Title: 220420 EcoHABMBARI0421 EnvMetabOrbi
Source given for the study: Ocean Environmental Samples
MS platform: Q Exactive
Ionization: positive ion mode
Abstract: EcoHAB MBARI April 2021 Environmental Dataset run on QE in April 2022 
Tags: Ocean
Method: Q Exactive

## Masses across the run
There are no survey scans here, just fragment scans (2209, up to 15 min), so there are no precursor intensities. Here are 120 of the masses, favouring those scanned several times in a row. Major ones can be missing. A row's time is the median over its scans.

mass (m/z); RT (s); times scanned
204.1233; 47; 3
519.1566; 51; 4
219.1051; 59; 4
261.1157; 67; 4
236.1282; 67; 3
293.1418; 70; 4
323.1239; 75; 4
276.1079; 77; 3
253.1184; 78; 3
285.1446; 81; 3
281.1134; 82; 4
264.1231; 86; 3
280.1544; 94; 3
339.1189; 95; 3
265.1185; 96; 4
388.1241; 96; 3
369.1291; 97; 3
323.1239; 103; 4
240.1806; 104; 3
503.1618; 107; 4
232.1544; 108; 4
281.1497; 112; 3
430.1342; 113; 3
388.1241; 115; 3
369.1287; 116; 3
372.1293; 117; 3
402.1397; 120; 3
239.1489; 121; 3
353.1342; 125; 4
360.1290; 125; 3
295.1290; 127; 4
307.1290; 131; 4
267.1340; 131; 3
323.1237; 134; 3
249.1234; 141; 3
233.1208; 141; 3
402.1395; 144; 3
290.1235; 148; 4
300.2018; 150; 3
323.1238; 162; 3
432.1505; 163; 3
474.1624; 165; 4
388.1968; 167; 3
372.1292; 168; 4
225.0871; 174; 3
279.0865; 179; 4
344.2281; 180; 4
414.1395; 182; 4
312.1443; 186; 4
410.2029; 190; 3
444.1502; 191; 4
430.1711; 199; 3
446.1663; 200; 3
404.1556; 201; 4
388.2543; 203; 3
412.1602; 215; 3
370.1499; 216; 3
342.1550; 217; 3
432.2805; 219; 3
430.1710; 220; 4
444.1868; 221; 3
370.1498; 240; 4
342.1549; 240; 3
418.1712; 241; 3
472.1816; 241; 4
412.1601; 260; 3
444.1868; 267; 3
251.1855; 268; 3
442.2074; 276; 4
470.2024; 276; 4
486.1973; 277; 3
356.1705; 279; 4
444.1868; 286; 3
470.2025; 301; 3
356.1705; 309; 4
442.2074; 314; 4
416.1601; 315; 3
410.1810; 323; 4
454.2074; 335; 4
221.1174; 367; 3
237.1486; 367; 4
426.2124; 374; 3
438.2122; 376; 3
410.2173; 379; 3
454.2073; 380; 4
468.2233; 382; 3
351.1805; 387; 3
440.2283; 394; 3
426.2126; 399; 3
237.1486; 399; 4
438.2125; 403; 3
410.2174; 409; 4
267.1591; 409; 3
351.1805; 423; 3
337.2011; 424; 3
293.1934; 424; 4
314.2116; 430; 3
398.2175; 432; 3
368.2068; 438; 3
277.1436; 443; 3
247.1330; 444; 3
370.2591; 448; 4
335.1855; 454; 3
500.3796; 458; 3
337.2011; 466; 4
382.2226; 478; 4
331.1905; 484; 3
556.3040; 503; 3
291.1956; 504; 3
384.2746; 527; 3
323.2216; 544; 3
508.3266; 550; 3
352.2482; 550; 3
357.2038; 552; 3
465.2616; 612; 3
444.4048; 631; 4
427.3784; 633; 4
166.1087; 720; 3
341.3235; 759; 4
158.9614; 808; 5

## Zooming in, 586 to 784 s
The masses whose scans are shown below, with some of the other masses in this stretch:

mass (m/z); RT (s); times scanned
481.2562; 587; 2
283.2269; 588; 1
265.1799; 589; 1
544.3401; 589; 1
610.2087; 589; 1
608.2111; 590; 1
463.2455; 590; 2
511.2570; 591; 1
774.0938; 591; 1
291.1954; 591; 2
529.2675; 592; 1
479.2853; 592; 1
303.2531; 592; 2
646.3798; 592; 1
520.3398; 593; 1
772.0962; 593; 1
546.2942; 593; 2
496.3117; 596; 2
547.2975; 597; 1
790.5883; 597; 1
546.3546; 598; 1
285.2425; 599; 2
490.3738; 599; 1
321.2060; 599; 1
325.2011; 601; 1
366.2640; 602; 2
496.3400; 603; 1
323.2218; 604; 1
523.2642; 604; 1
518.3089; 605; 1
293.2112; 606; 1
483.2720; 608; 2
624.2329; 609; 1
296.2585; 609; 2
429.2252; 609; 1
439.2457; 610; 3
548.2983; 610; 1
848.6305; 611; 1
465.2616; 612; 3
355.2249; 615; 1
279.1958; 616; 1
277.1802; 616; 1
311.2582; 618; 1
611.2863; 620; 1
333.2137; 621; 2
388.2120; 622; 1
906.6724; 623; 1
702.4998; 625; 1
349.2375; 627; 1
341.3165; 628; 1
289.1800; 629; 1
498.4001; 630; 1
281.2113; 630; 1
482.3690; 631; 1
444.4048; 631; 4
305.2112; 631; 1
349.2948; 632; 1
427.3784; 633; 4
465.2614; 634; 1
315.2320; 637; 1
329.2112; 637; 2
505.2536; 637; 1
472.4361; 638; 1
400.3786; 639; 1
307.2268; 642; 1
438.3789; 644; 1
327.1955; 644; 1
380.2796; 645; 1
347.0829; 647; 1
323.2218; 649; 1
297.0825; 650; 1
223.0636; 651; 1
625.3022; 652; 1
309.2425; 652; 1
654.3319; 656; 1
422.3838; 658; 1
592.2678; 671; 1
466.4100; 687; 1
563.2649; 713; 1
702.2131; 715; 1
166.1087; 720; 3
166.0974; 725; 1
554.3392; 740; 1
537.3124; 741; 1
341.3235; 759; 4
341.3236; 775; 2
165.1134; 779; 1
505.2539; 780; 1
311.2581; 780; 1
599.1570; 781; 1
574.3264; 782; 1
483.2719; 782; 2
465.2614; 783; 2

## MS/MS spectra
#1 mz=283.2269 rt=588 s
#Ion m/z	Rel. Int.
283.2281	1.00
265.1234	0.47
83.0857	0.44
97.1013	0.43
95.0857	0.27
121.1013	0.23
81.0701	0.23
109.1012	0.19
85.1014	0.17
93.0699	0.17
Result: Ion formula C17H31O3+; adduct and structure open.
Assigned peaks: m/z 283.2281 C17H31O3+ (precursor); m/z 121.1013 C9H13+; m/z 109.1012 C8H13+; m/z 97.1013 C7H13+; m/z 95.0857 C7H11+; m/z 93.0699 C7H9+; m/z 85.1014 C6H13+; m/z 83.0857 C6H11+; m/z 81.0701 C6H9+

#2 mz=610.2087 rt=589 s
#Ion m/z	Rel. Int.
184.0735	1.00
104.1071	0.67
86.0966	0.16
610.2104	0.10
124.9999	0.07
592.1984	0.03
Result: Fragments with one fitting formula: 104.1071 C5H14NO+, 86.0966 C5H12N+. Possible markers: 104.1071 (choline). Candidate ion formulas, none certain: C30H37NNaO9S+, score 0.21.

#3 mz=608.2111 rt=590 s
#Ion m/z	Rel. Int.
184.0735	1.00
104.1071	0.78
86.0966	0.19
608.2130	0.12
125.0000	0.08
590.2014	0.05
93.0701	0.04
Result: Candidate ion formulas, none certain: C25H39NO14P+, score 0.57; C32H34NO11+, score 0.36. If C25H39NO14P+: fragment formulas: 590.2014 C25H37NO13P+, 184.0735 C5H15NO4P+, 125.0000 C2H6O4P+, 104.1071 C5H14NO+, 86.0966 C5H12N+.

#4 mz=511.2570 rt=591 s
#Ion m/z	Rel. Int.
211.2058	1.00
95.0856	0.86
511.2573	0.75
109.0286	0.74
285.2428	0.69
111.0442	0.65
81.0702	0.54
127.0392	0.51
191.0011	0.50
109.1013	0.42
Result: Likely the lipid SQMG 14:0 (C23H44O11S, [M+H-H2O]+).
Assigned peaks: m/z 511.2573 C23H43O10S+ (precursor); m/z 285.2428 C17H33O3+; m/z 211.2058 C14H27O+; m/z 191.0011 C6H7O5S+; m/z 127.0392 C6H7O3+; m/z 111.0442 C6H7O2+; m/z 109.1013 C8H13+; m/z 109.0286 C6H5O2+; m/z 95.0856 C7H11+; m/z 81.0702 C6H9+

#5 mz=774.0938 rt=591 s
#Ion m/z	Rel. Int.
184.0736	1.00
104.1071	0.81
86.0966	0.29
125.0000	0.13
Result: Fragments with one fitting formula: 104.1071 C5H14NO+, 86.0966 C5H12N+. Possible markers: 104.1071 (choline).

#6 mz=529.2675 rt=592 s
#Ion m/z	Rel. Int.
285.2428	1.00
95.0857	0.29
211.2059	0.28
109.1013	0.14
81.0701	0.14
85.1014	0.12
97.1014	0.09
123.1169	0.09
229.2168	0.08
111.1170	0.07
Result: Elutes with scan 4, and together they fit one molecule, C23H44O11S, as [M+H-H2O]+ there and [M+H]+ here. Likely the lipid SQMG 14:0 (C23H44O11S, [M+H]+).
Assigned peaks: m/z 285.2428 C17H33O3+; m/z 229.2168 C14H29O2+; m/z 211.2059 C14H27O+; m/z 123.1169 C9H15+; m/z 111.1170 C8H15+; m/z 109.1013 C8H13+; m/z 97.1014 C7H13+; m/z 95.0857 C7H11+; m/z 85.1014 C6H13+; m/z 81.0701 C6H9+

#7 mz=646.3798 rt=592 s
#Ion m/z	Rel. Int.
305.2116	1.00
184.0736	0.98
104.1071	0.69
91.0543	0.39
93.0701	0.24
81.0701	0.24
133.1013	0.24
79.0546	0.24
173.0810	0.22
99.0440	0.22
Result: Fragments with one fitting formula: 173.0810 C8H13O4+, 133.1013 C10H13+, 104.1071 C5H14NO+, 99.0440 C5H7O2+, 93.0701 C7H9+, 91.0543 C7H7+, 81.0701 C6H9+, 79.0546 C6H7+. Possible markers: 104.1071 (choline), 91.0543 (benzyl or tropylium).

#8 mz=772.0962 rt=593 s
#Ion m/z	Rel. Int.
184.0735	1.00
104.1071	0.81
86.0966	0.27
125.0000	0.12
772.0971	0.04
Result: Fragments with one fitting formula: 104.1071 C5H14NO+, 86.0966 C5H12N+. Possible markers: 104.1071 (choline).

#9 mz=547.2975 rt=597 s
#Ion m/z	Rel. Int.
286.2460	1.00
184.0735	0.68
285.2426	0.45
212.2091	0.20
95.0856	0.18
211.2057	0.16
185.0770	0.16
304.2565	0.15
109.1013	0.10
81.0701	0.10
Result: Fragments with one fitting formula: 109.1013 C8H13+, 95.0856 C7H11+, 81.0701 C6H9+.

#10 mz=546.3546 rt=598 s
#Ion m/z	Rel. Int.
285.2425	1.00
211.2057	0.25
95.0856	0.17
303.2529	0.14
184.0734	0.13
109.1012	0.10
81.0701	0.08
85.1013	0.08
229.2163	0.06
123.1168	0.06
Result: Fragments with one fitting formula: 123.1168 C9H15+, 109.1012 C8H13+, 95.0856 C7H11+, 85.1013 C6H13+, 81.0701 C6H9+. Candidate ion formulas, none certain: C28H53NO7P+, score 0.26; C30H48N3O6+, score 0.13.

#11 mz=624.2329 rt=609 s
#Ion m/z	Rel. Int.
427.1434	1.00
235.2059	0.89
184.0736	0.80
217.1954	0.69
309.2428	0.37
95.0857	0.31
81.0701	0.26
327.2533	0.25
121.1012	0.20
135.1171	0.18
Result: Candidate ion formulas, none certain: C26H44NO12P2+, score 0.56. If C26H44NO12P2+: peaks explained: 427.1434 C20H29O6P2+, 327.2533 C19H35O4+, 309.2428 C19H33O3+, 235.2059 C16H27O+, 217.1954 C16H25+, 184.0736 C5H15NO4P+, 135.1171 C10H15+, 121.1012 C9H13+, 95.0857 C7H11+, 81.0701 C6H9+.

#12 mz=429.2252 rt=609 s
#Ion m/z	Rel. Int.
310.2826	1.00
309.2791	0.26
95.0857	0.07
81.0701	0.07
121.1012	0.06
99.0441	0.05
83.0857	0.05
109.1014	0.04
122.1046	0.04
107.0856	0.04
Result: Best ion formula, uncertain: C23H34NaO6+. Another ion of the same compound would help confirm this. Some main peaks are unassigned, so the spectrum may be mixed.

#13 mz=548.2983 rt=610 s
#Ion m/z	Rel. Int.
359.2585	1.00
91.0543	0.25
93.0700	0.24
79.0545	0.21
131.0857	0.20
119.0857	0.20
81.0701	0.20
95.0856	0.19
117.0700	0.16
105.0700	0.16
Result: Tentatively the lipid LPG 20:5 (C26H43O9P, [M+NH4]+).
Assigned peaks: m/z 359.2585 C23H35O3+; m/z 131.0857 C10H11+; m/z 119.0857 C9H11+; m/z 117.0700 C9H9+; m/z 105.0700 C8H9+; m/z 95.0856 C7H11+; m/z 93.0700 C7H9+; m/z 91.0543 C7H7+; m/z 81.0701 C6H9+; m/z 79.0545 C6H7+

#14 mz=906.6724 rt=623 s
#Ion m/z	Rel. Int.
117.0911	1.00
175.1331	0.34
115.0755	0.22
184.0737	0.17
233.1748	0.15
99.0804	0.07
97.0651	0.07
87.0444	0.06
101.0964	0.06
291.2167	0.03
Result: [M+NH4]+ of C45H92O16, probably CC(O)COC(C)COC(C)COC(C)COC(C)COC(C)COC(C)COC(C)COC(C)COC(C)COC(C)COC(C)COC(C)COC(C)COC(C)CO. Class: Organooxygen compounds.
Structure candidates for C45H92O16 [M+NH4]+, most likely first: 0.76 CC(O)COC(C)COC(C)COC(C)COC(C)COC(C)COC(C)COC(C)COC(C)COC(C)COC(C)COC(C)COC(C)COC(C)COC(C)CO; 0.24 not listed
Assigned peaks: m/z 233.1748 C12H25O4+; m/z 175.1331 C9H19O3+; m/z 117.0911 C6H13O2+; m/z 115.0755 C6H11O2+; m/z 101.0964 C6H13O+; m/z 99.0804 C6H11O+; m/z 97.0651 C6H9O+; m/z 87.0444 C4H7O2+

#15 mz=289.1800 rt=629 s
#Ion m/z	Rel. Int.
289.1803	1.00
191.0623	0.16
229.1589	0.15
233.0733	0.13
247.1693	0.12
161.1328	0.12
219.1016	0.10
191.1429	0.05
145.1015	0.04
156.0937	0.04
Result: Ion formula C18H25O3+; adduct and structure open.
Assigned peaks: m/z 289.1803 C18H25O3+ (precursor); m/z 247.1693 C16H23O2+ (C2H2O lost); m/z 229.1589 C16H21O+ (C2H4O2 lost); m/z 219.1016 C13H15O3+ (C5H10 lost); m/z 191.1429 C13H19O+ (C5H6O2 lost); m/z 161.1328 C12H17+; m/z 156.0937 C12H12+•; m/z 145.1015 C11H13+

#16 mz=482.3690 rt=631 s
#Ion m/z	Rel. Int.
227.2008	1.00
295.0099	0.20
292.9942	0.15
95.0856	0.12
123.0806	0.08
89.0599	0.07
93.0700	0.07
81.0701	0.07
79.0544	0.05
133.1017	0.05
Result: Tentatively CCCCCCCCCCCC(=O)OCCOCCOCCOCCOCCOCCO or a related isomer (C24H48O8, [M+NH4]+). Class: Fatty Acyls.
Structure candidates for C24H48O8 [M+NH4]+, most likely first: 0.37 CCCCCCCCCCCC(=O)OCCOCCOCCOCCOCCOCCO; 0.63 not listed
Assigned peaks: m/z 227.2008 C14H27O2+; m/z 133.1017 C10H13+; m/z 123.0806 C8H11O+; m/z 95.0856 C7H11+; m/z 93.0700 C7H9+; m/z 89.0599 C4H9O2+; m/z 81.0701 C6H9+; m/z 79.0544 C6H7+

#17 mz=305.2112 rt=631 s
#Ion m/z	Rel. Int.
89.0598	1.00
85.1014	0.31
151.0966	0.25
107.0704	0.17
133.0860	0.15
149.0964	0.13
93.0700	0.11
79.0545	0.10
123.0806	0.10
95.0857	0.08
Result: Likely formula C19H28O3 ([M+H]+, ion C19H29O3+).
Assigned peaks: m/z 149.0964 C10H13O+; m/z 123.0806 C8H11O+; m/z 107.0704 C4H11O3+; m/z 95.0857 C7H11+; m/z 93.0700 C7H9+; m/z 85.1014 C6H13+; m/z 79.0545 C6H7+

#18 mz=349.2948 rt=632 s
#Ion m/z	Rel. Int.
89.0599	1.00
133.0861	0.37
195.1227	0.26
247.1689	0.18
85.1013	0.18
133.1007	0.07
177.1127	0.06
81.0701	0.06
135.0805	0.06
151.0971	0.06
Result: Tentatively 2-[2-[2-(2-undecoxyethoxy)ethoxy]ethoxy]ethanol, CCCCCCCCCCCOCCOCCOCCOCCO or a related isomer (C19H40O5, [M+H]+). Class: Organooxygen compounds.
Assigned peaks: m/z 195.1227 C8H19O5+; m/z 151.0971 C6H15O4+; m/z 135.0805 C9H11O+; m/z 133.1007 C10H13+; m/z 85.1013 C6H13+; m/z 81.0701 C6H9+

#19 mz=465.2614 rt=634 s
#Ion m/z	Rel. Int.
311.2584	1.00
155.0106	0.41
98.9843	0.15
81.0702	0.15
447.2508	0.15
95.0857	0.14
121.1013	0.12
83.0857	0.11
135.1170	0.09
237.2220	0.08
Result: Best ion formula, uncertain: C22H42O8P+.
Assigned peaks: m/z 447.2508 C22H40O7P+ (H2O lost); m/z 311.2584 C19H35O3+; m/z 237.2220 C16H29O+; m/z 155.0106 C3H8O5P+; m/z 135.1170 C10H15+; m/z 121.1013 C9H13+; m/z 98.9843 H4O4P+; m/z 95.0857 C7H11+; m/z 83.0857 C6H11+; m/z 81.0702 C6H9+

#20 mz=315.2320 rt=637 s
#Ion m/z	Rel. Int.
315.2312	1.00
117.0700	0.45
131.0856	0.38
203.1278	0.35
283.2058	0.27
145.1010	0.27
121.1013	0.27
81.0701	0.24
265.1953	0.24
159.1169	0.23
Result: Tentatively the lipid FA 20:5;O methyl ester (C21H32O3, [M+H-H2O]+).
Assigned peaks: m/z 315.2312 C21H31O2+ (precursor); m/z 283.2058 C20H27O+ (CH4O lost); m/z 265.1953 C20H25+; m/z 159.1169 C12H15+; m/z 145.1010 C11H13+; m/z 131.0856 C10H11+; m/z 121.1013 C9H13+; m/z 117.0700 C9H9+; m/z 81.0701 C6H9+

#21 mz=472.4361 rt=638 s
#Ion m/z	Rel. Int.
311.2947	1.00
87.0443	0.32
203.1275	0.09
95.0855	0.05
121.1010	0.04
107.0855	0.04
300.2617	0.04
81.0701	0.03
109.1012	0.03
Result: Tentatively 10-octadecanoyloxydecanoic acid, CCCCCCCCCCCCCCCCCC(=O)OCCCCCCCCCC(=O)O or a related isomer (C28H54O4, [M+NH4]+).
Assigned peaks: m/z 311.2947 C20H39O2+; m/z 203.1275 C10H19O4+; m/z 95.0855 C7H11+; m/z 87.0443 C4H7O2+

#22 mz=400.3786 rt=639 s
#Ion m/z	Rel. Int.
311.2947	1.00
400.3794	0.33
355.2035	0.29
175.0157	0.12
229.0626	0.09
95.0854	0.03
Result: Best ion formula, uncertain: C24H50NO3+.
Assigned peaks: m/z 400.3794 C24H50NO3+ (precursor); m/z 311.2947 C20H39O2+ (C4H11NO lost)

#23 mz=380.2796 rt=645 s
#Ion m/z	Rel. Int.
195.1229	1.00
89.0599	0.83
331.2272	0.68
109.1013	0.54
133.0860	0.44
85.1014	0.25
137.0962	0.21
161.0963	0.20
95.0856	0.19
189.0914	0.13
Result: Likely formula C22H34O4 ([M+NH4]+, ion C22H38NO4+).
Assigned peaks: m/z 331.2272 C21H31O3+; m/z 189.0914 C12H13O2+; m/z 161.0963 C11H13O+; m/z 137.0962 C9H13O+; m/z 109.1013 C8H13+; m/z 95.0856 C7H11+; m/z 85.1014 C6H13+

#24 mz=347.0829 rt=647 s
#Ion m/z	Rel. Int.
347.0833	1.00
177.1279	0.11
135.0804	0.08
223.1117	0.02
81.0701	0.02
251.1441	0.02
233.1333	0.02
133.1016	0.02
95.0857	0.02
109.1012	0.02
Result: Fragments with one fitting formula: 135.0804 C9H11O+, 133.1016 C10H13+, 109.1012 C8H13+, 95.0857 C7H11+, 81.0701 C6H9+.

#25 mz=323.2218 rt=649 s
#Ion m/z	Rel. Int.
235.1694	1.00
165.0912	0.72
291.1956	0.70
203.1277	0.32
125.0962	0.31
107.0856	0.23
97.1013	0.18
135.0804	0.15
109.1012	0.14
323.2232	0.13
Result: Likely formula C19H30O4 ([M+H]+, ion C19H31O4+).
Assigned peaks: m/z 323.2232 C19H31O4+ (precursor); m/z 291.1956 C18H27O3+ (CH4O lost); m/z 235.1694 C15H23O2+ (C4H8O2 lost); m/z 203.1277 C10H19O4+; m/z 165.0912 C10H13O2+; m/z 135.0804 C9H11O+; m/z 125.0962 C8H13O+; m/z 109.1012 C8H13+; m/z 107.0856 C8H11+; m/z 97.1013 C7H13+

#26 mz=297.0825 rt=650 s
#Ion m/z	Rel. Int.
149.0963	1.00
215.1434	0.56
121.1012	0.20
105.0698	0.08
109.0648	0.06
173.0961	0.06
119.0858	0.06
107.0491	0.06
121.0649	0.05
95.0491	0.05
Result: Fragments with one fitting formula: 105.0698 C8H9+.

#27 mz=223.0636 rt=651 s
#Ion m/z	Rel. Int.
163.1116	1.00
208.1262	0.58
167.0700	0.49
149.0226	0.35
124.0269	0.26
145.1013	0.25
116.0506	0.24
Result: No annotation.

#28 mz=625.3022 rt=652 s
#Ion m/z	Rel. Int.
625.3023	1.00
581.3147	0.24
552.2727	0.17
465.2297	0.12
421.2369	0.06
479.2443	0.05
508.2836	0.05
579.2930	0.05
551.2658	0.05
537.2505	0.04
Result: Likely formula C36H40N4O6 ([M+H]+, ion C36H41N4O6+). Class: Tetrapyrroles and derivatives.
Structure candidates for C36H40N4O6 [M+H]+, most likely first: 0.22 C=Cc1c(C)c2cc3nc(c(CC(=O)OC)c4nc(cc5[nH]c(cc1[nH]2)c(C)c5CC)C(C)=C4C(=O)O)C(CCC(=O)OC)C3C; 0.78 not listed
Assigned peaks: m/z 625.3023 C36H41N4O6+ (precursor); m/z 552.2727 C33H36N4O4+•; m/z 551.2658 C33H35N4O4+ (C3H6O2 lost); m/z 537.2505 C32H33N4O4+ (C4H8O2 lost); m/z 479.2443 C30H31N4O2+; m/z 465.2297 C29H29N4O2+; m/z 421.2369 C27H33O4+

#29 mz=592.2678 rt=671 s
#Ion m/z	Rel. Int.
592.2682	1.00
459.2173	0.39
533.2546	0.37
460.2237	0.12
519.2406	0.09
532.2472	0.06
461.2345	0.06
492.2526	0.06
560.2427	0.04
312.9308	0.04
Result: Losses from the precursor: CH4O to 560.2427, C2H4O2 to 532.2472.

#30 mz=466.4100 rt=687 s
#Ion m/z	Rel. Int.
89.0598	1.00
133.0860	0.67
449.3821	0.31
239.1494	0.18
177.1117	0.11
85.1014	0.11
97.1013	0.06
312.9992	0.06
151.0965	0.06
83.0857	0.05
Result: Tentatively CCCCCCCCCCCCCCCOCCOCCOCCOCCOCCO or a related isomer (C25H52O6, [M+NH4]+). Class: Organooxygen compounds.
Assigned peaks: m/z 239.1494 C10H23O6+; m/z 151.0965 C6H15O4+; m/z 97.1013 C7H13+; m/z 85.1014 C6H13+; m/z 83.0857 C6H11+

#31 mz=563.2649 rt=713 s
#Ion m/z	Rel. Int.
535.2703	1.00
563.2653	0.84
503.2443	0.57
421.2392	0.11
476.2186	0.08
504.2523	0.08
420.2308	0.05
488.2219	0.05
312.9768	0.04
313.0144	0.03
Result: Best ion formula, uncertain: C34H35N4O4+. Class: Tetrapyrroles and derivatives.
Structure candidates for C34H34N4O4 [M+H]+, most likely first: 0.20 C=CC1=C(C)c2cc3[nH]c(cc4nc(cc5[nH]c(cc1n2)c(C)c5CCC(=O)O)C(CCOC=O)=C4C)c(C)c3C=C; 0.80 not listed
Assigned peaks: m/z 563.2653 C34H35N4O4+ (precursor); m/z 535.2703 C33H35N4O3+ (CO lost); m/z 503.2443 C32H31N4O2+ (C2H4O2 lost); m/z 488.2219 C33H30NO3+ (CH5N3O lost); m/z 421.2392 C28H29N4+

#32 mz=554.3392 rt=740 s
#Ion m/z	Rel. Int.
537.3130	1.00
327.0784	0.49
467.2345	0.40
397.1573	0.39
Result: Best ion formula, uncertain: C33H49NO4P+.
Structure candidates for C33H45O4P [M+NH4]+, most likely first: 0.46 tris[4-(2-methylbutan-2-yl)phenyl] phosphate, CCC(C)(C)c1ccc(OP(=O)(Oc2ccc(C(C)(C)CC)cc2)Oc2ccc(C(C)(C)CC)cc2)cc1; 0.05 tris(4-pentylphenyl) phosphate, CCCCCc1ccc(OP(=O)(Oc2ccc(CCCCC)cc2)Oc2ccc(CCCCC)cc2)cc1; 0.49 not listed
Assigned peaks: m/z 537.3130 C33H46O4P+ (NH3 lost); m/z 467.2345 C28H36O4P+ (C5H13N lost); m/z 397.1573 C23H26O4P+; m/z 327.0784 C18H16O4P+

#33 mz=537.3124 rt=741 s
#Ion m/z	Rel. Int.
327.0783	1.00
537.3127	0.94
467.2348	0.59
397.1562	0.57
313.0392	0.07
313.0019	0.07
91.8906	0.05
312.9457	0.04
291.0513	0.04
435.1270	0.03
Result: Best ion formula, uncertain: C33H46O4P+. Class: Organic phosphoric acids and derivatives.
Structure candidates for C33H45O4P [M+H]+, most likely first: 0.36 tris[4-(2-methylbutan-2-yl)phenyl] phosphate, CCC(C)(C)c1ccc(OP(=O)(Oc2ccc(C(C)(C)CC)cc2)Oc2ccc(C(C)(C)CC)cc2)cc1; 0.10 tris[2-(2-methylbutan-2-yl)phenyl] phosphate, CCC(C)(C)c1ccccc1OP(=O)(Oc1ccccc1C(C)(C)CC)Oc1ccccc1C(C)(C)CC; 0.04 tris(2-pentylphenyl) phosphate, CCCCCc1ccccc1OP(=O)(Oc1ccccc1CCCCC)Oc1ccccc1CCCCC; 0.04 tris(4-pentylphenyl) phosphate, CCCCCc1ccc(OP(=O)(Oc2ccc(CCCCC)cc2)Oc2ccc(CCCCC)cc2)cc1; 0.46 not listed
Assigned peaks: m/z 537.3127 C33H46O4P+ (precursor); m/z 467.2348 C28H36O4P+ (C5H10 lost); m/z 397.1562 C23H26O4P+; m/z 327.0783 C18H16O4P+

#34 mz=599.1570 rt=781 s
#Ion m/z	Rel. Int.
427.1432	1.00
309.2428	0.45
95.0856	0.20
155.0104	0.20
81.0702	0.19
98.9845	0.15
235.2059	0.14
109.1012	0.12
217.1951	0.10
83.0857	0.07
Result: Fragments with one fitting formula: 109.1012 C8H13+, 95.0856 C7H11+, 83.0857 C6H11+, 81.0702 C6H9+.

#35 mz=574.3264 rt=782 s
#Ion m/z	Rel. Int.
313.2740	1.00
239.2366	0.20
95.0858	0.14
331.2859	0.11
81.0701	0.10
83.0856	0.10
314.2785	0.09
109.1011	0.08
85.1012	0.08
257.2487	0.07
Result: Tentatively the lipid SQMG 16:0 (C25H48O11S, [M+NH4]+).
Assigned peaks: m/z 313.2740 C19H37O3+; m/z 257.2487 C16H33O2+; m/z 239.2366 C16H31O+; m/z 109.1011 C8H13+; m/z 95.0858 C7H11+; m/z 85.1012 C6H13+; m/z 83.0856 C6H11+; m/z 81.0701 C6H9+

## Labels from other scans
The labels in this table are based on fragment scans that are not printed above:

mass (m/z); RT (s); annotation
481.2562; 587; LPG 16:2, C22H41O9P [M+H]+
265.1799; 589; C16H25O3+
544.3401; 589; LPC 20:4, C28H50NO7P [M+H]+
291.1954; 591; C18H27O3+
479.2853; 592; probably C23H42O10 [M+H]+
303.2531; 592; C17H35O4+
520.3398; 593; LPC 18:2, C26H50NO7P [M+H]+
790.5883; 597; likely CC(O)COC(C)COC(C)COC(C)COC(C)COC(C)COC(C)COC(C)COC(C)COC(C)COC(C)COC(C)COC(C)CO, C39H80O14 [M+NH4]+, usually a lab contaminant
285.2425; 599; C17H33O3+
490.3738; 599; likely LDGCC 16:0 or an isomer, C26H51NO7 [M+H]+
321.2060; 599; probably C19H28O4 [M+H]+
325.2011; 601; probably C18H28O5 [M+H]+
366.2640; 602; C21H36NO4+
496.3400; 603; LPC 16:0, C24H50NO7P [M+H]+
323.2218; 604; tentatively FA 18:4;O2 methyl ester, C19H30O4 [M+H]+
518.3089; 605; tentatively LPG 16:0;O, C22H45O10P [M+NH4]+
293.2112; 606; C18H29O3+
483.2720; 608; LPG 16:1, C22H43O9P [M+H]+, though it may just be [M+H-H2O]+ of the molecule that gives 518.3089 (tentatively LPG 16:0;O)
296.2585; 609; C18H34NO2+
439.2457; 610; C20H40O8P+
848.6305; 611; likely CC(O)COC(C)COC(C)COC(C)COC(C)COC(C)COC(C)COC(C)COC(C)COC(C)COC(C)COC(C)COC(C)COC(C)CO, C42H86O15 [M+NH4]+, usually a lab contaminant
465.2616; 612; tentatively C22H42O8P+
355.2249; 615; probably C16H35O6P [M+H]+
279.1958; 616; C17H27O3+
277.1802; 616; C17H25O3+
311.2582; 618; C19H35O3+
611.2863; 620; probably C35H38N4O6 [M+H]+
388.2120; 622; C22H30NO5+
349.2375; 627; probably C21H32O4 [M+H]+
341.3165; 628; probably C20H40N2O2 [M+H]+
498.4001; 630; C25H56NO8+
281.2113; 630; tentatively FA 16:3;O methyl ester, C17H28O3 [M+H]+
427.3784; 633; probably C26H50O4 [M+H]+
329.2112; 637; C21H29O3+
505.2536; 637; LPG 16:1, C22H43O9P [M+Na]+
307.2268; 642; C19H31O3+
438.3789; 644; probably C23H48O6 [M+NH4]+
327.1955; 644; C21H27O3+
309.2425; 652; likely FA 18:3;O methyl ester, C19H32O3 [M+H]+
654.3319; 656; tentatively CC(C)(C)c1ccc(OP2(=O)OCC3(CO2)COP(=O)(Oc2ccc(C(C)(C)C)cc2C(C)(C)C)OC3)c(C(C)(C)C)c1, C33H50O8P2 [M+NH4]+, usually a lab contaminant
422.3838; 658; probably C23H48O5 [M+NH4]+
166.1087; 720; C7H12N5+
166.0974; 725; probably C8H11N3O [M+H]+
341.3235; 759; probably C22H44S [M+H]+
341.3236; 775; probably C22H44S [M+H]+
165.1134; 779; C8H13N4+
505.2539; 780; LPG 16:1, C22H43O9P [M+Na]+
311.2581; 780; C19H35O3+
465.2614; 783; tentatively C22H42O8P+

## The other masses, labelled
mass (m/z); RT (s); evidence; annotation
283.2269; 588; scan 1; C17H31O3+
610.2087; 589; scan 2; unknown
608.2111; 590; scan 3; unknown
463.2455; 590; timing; probably [M+H-H2O]+ of the molecule that gives 481.2562 (LPG 16:2)
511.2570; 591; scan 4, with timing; probably [M+H-H2O]+ of the molecule that gives 529.2675 (likely SQMG 14:0)
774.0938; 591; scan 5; unknown
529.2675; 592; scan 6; likely SQMG 14:0, C23H44O11S [M+H]+
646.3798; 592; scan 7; unknown
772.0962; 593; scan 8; unknown
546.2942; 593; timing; probably [M+NH4]+ of the molecule that gives 529.2675 (likely SQMG 14:0)
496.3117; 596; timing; probably [M+NH4]+ of the molecule that gives 479.2853 (C23H42O10)
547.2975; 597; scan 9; unknown
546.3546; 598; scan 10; unknown
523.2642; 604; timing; probably [M+Na]+ of the molecule that gives 518.3089 (tentatively LPG 16:0;O)
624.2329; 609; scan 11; unknown
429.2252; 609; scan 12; tentatively C23H34NaO6+ (the spectrum may be mixed)
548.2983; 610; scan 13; tentatively LPG 20:5, C26H43O9P [M+NH4]+
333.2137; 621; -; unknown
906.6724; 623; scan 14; likely CC(O)COC(C)COC(C)COC(C)COC(C)COC(C)COC(C)COC(C)COC(C)COC(C)COC(C)COC(C)COC(C)COC(C)COC(C)CO, C45H92O16 [M+NH4]+, usually a lab contaminant
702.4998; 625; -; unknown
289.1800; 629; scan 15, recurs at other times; C18H25O3+ (perhaps background, or a peak's tail)
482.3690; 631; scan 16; tentatively CCCCCCCCCCCC(=O)OCCOCCOCCOCCOCCOCCO or an isomer, C24H48O8 [M+NH4]+, usually a lab contaminant
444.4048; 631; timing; probably [M+NH4]+ of the molecule that gives 427.3784 (C26H50O4)
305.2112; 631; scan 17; probably C19H28O3 [M+H]+
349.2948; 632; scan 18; tentatively 2-[2-[2-(2-undecoxyethoxy)ethoxy]ethoxy]ethanol or an isomer, C19H40O5 [M+H]+, usually a lab contaminant
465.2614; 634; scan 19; tentatively C22H42O8P+
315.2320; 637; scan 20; tentatively FA 20:5;O methyl ester, C21H32O3 [M+H-H2O]+
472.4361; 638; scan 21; tentatively 10-octadecanoyloxydecanoic acid or an isomer, C28H54O4 [M+NH4]+
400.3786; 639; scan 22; tentatively C24H50NO3+
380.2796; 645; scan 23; probably C22H34O4 [M+NH4]+
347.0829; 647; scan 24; unknown
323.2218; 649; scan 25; probably C19H30O4 [M+H]+
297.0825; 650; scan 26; unknown
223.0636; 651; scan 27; unknown
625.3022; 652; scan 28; probably C36H40N4O6 [M+H]+
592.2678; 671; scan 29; unknown
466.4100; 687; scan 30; tentatively CCCCCCCCCCCCCCCOCCOCCOCCOCCOCCO or an isomer, C25H52O6 [M+NH4]+, usually a lab contaminant
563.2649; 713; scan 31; tentatively C34H35N4O4+
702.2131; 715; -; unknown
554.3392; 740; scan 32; tentatively C33H49NO4P+
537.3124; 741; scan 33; tentatively C33H46O4P+
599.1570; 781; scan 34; unknown
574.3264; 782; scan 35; tentatively SQMG 16:0, C25H48O11S [M+NH4]+
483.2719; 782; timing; probably [M+H]+ of the molecule that gives 505.2539 (LPG 16:1)

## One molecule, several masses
- At 587 s, 2 masses probably come from one molecule, LPG 16:2 (C22H41O9P): 481.2562 [M+H]+ and 463.2455 [M+H-H2O]+.
- At 592 s, 3 masses probably come from one molecule, likely SQMG 14:0 (C23H44O11S): 529.2675 [M+H]+, 546.2942 [M+NH4]+ and 511.2570 [M+H-H2O]+.
- At 592 s, 2 masses probably come from one molecule, C23H42O10: 479.2853 [M+H]+ and 496.3117 [M+NH4]+.
- At 605 s, 2 masses probably come from one molecule, tentatively LPG 16:0;O (C22H45O10P): 518.3089 [M+NH4]+ and 523.2642 [M+Na]+.
- At 633 s, 2 masses probably come from one molecule, C26H50O4: 427.3784 [M+H]+ and 444.4048 [M+NH4]+.
- At 780 s, 2 masses probably come from one molecule, LPG 16:1 (C22H43O9P): 505.2539 [M+Na]+ and 483.2719 [M+H]+.